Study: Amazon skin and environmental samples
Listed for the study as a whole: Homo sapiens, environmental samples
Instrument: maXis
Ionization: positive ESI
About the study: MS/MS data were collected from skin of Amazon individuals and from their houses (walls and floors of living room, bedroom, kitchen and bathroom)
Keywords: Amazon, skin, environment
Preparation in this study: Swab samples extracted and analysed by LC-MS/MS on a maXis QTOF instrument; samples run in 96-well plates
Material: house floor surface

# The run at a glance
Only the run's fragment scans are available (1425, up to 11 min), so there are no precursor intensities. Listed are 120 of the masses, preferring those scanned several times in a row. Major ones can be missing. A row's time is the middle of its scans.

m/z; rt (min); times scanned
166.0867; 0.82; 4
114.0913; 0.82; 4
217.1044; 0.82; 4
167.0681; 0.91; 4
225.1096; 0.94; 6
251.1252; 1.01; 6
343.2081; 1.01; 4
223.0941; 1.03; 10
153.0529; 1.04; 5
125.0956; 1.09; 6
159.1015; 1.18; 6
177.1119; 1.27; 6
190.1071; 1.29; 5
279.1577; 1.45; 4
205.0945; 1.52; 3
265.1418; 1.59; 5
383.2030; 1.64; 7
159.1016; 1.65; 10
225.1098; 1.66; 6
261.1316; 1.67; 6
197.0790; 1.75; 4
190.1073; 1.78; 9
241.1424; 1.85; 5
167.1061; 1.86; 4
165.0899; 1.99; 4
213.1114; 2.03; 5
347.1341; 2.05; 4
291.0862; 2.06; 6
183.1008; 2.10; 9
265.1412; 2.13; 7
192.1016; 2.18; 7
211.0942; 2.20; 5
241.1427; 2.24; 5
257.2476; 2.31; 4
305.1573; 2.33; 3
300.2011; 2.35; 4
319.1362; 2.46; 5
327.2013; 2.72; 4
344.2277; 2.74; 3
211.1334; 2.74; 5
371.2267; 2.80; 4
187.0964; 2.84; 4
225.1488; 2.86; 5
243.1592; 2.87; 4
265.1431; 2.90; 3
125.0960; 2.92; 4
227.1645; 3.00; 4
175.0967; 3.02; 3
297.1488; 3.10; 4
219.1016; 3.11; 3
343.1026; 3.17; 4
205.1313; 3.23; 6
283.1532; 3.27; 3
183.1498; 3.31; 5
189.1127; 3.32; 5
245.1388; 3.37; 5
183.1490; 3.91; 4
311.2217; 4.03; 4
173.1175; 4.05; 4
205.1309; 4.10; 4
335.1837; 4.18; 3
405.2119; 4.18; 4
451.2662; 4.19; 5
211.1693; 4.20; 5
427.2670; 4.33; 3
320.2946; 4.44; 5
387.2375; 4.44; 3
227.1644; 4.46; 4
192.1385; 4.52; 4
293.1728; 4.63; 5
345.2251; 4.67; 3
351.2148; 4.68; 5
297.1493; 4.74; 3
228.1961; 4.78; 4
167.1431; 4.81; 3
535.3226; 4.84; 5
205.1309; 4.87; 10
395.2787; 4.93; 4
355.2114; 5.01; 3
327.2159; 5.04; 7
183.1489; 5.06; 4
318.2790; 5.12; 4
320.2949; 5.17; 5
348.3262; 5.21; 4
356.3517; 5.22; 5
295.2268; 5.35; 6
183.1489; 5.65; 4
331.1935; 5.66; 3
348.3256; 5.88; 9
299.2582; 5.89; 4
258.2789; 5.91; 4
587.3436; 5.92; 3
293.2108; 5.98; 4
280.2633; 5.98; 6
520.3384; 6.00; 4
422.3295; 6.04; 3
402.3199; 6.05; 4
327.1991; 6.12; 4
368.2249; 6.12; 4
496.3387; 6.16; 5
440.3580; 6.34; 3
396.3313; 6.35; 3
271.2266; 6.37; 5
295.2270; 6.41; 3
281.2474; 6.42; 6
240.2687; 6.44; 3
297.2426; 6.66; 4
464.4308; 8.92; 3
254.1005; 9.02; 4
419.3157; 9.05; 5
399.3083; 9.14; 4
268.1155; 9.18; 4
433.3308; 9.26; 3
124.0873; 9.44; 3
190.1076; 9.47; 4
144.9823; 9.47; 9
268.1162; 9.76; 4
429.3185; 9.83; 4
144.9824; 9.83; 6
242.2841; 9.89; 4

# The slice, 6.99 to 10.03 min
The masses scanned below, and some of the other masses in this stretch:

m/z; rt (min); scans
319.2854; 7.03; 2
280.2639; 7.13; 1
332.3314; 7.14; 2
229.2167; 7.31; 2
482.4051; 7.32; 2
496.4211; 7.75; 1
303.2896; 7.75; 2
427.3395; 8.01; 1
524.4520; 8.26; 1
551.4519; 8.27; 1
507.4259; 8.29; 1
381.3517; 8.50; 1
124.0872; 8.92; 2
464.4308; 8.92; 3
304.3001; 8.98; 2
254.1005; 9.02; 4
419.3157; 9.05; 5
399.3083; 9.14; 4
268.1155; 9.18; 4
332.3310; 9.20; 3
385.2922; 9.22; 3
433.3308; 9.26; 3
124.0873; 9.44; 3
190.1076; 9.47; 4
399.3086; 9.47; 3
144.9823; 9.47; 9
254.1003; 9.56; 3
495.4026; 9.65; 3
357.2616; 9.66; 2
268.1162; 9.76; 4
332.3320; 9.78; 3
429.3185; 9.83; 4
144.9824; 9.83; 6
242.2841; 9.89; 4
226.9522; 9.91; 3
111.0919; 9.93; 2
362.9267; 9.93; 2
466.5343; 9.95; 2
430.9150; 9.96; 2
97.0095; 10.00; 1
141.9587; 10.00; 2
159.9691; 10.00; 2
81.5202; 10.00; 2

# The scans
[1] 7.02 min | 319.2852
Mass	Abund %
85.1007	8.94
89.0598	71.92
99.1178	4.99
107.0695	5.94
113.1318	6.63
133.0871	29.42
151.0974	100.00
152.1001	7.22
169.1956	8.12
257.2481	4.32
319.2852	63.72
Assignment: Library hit: Triethylene Glycol Monododecyl Ether; C18H38O4; [M+H]+; CCCCCCCCCCCCOCCOCCOCCO. Chain isomers are possible.
Annotated peaks: 85.1007 C6H13+; 99.1178 C7H15+; 107.0695 C4H11O3+; 113.1318 C8H17+; 151.0974 C6H15O4+ loss of C12H24; 319.2852 C18H39O4+ precursor

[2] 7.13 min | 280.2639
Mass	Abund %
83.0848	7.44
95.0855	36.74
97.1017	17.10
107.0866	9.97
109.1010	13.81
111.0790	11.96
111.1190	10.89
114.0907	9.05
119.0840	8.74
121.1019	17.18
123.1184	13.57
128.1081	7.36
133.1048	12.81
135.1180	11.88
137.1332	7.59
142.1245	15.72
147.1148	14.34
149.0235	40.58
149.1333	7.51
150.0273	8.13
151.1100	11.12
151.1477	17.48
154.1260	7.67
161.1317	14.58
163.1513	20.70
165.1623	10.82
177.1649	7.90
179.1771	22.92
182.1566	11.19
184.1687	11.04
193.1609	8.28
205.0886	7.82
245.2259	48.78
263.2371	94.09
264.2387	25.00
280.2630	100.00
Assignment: A weak lead: FA 18:2 amide, C18H33NO, [M+H]+.

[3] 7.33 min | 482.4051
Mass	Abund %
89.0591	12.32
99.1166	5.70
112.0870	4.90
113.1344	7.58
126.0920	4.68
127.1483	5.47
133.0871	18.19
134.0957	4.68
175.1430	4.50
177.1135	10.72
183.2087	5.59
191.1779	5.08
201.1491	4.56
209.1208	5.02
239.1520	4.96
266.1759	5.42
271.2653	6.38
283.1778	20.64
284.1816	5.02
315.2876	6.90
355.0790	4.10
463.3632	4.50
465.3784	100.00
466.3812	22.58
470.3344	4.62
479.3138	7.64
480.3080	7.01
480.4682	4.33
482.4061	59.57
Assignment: Mass differences fit NH3 to 465.3784. By mass alone: 127.1483 C9H19+, 99.1166 C7H15+, 89.0591 C4H9O2+.

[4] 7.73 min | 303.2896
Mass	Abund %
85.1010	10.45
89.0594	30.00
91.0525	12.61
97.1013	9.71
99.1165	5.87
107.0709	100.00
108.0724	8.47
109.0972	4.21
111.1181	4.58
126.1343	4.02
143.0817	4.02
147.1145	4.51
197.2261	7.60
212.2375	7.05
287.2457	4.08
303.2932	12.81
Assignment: Ion formula probably C18H39O3+. This scan alone may not settle the call.
Annotated peaks: 85.1010 C6H13+; 97.1013 C7H13+; 99.1165 C7H15+; 107.0709 C4H11O3+ loss of C14H28; 197.2261 C14H29+ loss of C4H10O3
Possible structures for C18H38O3 [M+H]+ (probability): 2-(2-tetradecoxyethoxy)ethanol, CCCCCCCCCCCCCCOCCOCCO: 0.09; 2-methoxy-3-tetradecoxypropan-1-ol, CCCCCCCCCCCCCCOCC(CO)OC: 0.05; 2-(2-tetradecan-4-yloxyethoxy)ethanol, CCCCCCCCCCC(CCC)OCCOCCO: 0.05; 2-[2-(2-pentylnonoxy)ethoxy]ethanol, CCCCCCCC(CCCCC)COCCOCCO: 0.03; not listed: 0.78

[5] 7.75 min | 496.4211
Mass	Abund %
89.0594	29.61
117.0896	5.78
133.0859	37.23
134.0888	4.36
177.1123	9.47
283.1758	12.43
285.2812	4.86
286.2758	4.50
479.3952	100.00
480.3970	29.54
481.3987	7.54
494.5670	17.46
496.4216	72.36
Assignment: C26H58NO7+; most likely C26H54O7 as [M+NH4]+. No structure assigned. Class: Organooxygen compounds.
Annotated peaks: 283.1758 C12H27O7+; 479.3952 C26H55O7+ loss of NH3; 496.4216 C26H58NO7+ precursor
Possible structures for C26H54O7 [M+NH4]+ (probability): 3,6,9,12,15,18-Hexaoxadotriacontan-1-ol, CCCCCCCCCCCCCCOCCOCCOCCOCCOCCOCCO: 0.52; not listed: 0.48

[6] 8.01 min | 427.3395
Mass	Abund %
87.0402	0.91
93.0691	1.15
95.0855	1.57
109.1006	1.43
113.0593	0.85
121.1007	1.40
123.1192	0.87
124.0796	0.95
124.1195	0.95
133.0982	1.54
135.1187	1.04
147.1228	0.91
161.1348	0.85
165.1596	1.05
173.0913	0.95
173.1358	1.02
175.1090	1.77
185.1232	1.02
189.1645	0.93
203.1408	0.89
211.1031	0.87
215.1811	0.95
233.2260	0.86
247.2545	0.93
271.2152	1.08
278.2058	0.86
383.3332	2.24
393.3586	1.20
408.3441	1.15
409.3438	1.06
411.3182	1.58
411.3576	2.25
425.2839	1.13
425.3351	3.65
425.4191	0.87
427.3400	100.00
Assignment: Ion formula probably C23H48NaO5+. Another ion of the same compound would help confirm this.

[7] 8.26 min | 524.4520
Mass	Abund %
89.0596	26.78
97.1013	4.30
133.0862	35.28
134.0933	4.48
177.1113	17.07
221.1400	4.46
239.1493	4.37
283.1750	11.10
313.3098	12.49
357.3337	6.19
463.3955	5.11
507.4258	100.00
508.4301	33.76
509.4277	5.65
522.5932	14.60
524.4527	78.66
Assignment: [M+NH4]+ of C28H58O7; a weak lead is CCCCCCCCCCCCCCCCOCCOCCOCCOCCOCCOCCO or something close to it. Class: Organooxygen compounds.
Annotated peaks: 97.1013 C7H13+; 239.1493 C10H23O6+; 283.1750 C12H27O7+; 507.4258 C28H59O7+ loss of NH3; 524.4527 C28H62NO7+ precursor

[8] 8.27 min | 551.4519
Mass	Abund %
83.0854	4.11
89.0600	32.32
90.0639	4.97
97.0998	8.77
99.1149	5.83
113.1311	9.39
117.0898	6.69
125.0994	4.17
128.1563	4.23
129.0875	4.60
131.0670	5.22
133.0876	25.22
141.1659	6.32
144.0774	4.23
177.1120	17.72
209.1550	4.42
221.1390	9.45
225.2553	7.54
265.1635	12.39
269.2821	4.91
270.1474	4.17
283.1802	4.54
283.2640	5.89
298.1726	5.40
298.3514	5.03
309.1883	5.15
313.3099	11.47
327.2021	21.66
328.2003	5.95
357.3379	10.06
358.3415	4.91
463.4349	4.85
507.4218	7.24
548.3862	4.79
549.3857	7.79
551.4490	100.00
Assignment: C30H63O8+; most likely C30H62O8 as [M+H]+. No structure assigned.

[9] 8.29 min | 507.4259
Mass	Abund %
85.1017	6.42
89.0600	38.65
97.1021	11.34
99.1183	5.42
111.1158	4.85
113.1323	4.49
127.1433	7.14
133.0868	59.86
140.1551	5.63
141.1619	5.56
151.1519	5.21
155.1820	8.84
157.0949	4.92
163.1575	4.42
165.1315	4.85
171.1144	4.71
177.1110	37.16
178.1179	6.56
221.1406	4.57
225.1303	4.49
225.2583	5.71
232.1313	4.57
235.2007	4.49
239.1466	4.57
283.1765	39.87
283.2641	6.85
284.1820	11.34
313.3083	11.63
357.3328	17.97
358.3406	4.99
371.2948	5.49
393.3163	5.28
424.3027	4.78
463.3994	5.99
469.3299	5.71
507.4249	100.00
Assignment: Comes out with scan 7, and together they fit one molecule, C28H58O7, as [M+NH4]+ there and [M+H]+ here. So this ion is probably C28H59O7+.
Annotated peaks: 85.1017 C6H13+; 97.1021 C7H13+; 111.1158 C8H15+; 113.1323 C8H17+; 225.2583 C16H33+; 283.1765 C12H27O7+; 313.3083 C20H41O2+ loss of C8H18O5; 463.3994 C26H55O6+ loss of C2H4O; 507.4249 C28H59O7+ precursor
Possible structures for C28H58O7 [M+H]+ (probability): CCCCCCCCCCCCCCCCOCCOCCOCCOCCOCCOCCO: 0.38; not listed: 0.62

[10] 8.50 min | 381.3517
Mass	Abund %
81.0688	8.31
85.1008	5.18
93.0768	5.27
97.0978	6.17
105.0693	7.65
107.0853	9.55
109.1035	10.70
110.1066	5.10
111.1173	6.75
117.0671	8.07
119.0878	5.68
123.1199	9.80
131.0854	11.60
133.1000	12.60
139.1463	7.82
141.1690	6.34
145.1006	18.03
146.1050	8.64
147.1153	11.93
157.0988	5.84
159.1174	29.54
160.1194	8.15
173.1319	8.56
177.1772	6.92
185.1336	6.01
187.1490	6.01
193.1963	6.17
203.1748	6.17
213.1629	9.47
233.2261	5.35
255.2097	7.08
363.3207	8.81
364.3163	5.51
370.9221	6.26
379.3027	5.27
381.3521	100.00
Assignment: Ion formula probably C28H45+.

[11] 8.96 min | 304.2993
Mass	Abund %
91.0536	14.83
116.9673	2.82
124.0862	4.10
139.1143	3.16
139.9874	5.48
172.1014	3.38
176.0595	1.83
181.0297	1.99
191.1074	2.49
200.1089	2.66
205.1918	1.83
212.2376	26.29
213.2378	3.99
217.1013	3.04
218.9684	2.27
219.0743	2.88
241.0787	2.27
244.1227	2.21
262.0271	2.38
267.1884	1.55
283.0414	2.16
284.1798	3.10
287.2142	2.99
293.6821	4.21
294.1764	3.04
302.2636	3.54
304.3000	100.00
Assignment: Ion formula C21H38N+; adduct and structure open.

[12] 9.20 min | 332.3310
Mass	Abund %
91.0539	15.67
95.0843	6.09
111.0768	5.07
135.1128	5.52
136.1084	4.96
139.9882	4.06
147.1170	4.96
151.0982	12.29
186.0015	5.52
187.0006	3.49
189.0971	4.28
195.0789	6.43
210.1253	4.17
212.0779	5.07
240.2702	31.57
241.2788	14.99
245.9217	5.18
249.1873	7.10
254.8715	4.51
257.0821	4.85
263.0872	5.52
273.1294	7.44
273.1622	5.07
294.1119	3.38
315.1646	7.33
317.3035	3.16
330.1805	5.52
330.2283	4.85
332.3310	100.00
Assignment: [M]+ of C23H42N; a weak lead is Benzyl-dimethyl-tetradecylammonium, CCCCCCCCCCCCCC[N+](C)(C)Cc1ccccc1 or something close to it.

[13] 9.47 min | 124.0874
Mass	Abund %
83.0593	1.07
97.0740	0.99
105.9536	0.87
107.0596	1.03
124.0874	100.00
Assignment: Ion formula C6H10N3+; adduct and structure open.
Annotated peaks: 83.0593 C4H7N2+ loss of C2H3N; 107.0596 C6H7N2+ loss of NH3; 124.0874 C6H10N3+ precursor

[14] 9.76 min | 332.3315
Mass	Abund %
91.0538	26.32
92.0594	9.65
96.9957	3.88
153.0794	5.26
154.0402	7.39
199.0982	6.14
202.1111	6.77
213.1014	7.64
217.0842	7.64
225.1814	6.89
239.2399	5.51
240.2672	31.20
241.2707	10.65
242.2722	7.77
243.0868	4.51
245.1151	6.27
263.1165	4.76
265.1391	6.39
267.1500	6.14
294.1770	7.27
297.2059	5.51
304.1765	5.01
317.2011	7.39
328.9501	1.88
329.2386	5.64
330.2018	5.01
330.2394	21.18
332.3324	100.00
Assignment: [M]+ of C23H42N; a weak lead is Benzyl-dimethyl-tetradecylammonium, CCCCCCCCCCCCCC[N+](C)(C)Cc1ccccc1 or something close to it.

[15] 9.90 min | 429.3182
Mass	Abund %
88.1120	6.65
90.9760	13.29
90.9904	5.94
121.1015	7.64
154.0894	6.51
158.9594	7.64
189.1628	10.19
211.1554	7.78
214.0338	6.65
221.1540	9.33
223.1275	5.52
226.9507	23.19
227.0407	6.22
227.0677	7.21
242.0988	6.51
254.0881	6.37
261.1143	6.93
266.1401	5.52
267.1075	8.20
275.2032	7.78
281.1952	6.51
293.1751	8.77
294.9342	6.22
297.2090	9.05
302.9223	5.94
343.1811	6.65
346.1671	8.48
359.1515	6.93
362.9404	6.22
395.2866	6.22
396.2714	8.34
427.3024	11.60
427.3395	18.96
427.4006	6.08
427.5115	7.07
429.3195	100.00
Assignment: By mass alone: 121.1015 C9H13+, 88.1120 C5H14N+.

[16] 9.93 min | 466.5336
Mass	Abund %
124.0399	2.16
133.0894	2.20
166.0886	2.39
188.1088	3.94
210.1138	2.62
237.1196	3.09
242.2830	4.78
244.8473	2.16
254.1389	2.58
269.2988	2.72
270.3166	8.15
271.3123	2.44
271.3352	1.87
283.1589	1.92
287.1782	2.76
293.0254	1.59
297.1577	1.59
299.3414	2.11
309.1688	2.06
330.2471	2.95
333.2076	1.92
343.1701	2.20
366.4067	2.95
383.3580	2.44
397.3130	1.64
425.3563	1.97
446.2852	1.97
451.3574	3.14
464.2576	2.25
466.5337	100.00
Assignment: Ion formula probably C32H68N+.

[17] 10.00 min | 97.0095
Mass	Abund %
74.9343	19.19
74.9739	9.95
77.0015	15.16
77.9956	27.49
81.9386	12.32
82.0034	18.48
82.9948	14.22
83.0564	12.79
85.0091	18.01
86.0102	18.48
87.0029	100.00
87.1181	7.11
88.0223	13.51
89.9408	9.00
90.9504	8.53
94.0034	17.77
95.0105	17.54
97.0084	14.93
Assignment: Ion formula probably C2H3F2O2+. This scan alone may not settle the call. Much of the strong signal is not assigned to this ion.

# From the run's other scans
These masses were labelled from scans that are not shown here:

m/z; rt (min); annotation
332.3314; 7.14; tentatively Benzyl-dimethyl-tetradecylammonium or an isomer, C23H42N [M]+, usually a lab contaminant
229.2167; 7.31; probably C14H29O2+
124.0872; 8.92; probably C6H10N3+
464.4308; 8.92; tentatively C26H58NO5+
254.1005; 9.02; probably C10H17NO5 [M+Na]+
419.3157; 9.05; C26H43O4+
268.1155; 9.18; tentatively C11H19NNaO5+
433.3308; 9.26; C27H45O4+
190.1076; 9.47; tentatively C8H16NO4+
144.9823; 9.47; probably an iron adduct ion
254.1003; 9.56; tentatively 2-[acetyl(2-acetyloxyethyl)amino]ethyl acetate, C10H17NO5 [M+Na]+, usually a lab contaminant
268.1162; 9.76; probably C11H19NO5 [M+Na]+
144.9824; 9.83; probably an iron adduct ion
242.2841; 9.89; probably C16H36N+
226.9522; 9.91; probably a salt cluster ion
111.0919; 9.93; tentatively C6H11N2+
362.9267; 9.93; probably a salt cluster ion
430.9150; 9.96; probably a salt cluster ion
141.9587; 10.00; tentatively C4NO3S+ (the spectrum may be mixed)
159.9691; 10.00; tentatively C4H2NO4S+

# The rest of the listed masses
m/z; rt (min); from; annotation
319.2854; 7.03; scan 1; putatively Triethylene Glycol Monododecyl Ether or an isomer, C18H38O4 [M+H]+, usually a lab contaminant
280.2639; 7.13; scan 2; tentatively FA 18:2 amide, C18H33NO [M+H]+
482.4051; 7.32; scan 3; unknown
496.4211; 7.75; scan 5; probably C26H54O7 [M+NH4]+
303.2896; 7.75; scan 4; tentatively C18H39O3+
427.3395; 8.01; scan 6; tentatively C23H48NaO5+
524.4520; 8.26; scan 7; tentatively CCCCCCCCCCCCCCCCOCCOCCOCCOCCOCCOCCO or an isomer, C28H58O7 [M+NH4]+, usually a lab contaminant
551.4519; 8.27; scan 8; probably C30H62O8 [M+H]+
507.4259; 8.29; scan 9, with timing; probably [M+H]+ of the molecule that gives 524.4520 (tentatively CCCCCCCCCCCCCCCCOCCOCCOCCOCCOCCOCCO or an isomer), usually a lab contaminant
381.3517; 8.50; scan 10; tentatively C28H45+
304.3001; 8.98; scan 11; probably C21H38N+
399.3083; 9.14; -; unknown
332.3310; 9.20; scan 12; tentatively Benzyl-dimethyl-tetradecylammonium or an isomer, C23H42N [M]+, usually a lab contaminant
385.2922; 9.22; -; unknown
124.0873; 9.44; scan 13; C6H10N3+
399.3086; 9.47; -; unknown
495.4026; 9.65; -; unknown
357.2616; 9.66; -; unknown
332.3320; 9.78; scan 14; tentatively Benzyl-dimethyl-tetradecylammonium or an isomer, C23H42N [M]+, usually a lab contaminant
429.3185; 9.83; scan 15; unknown
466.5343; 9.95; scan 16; tentatively C32H68N+
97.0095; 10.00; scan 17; tentatively C2H3F2O2+ (the spectrum may be mixed)
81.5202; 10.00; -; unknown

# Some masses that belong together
- At 8.26 min, 2 masses probably come from one molecule, tentatively CCCCCCCCCCCCCCCCOCCOCCOCCOCCOCCOCCO or an isomer (C28H58O7), usually a lab contaminant: 524.4520 [M+NH4]+ and 507.4259 [M+H]+.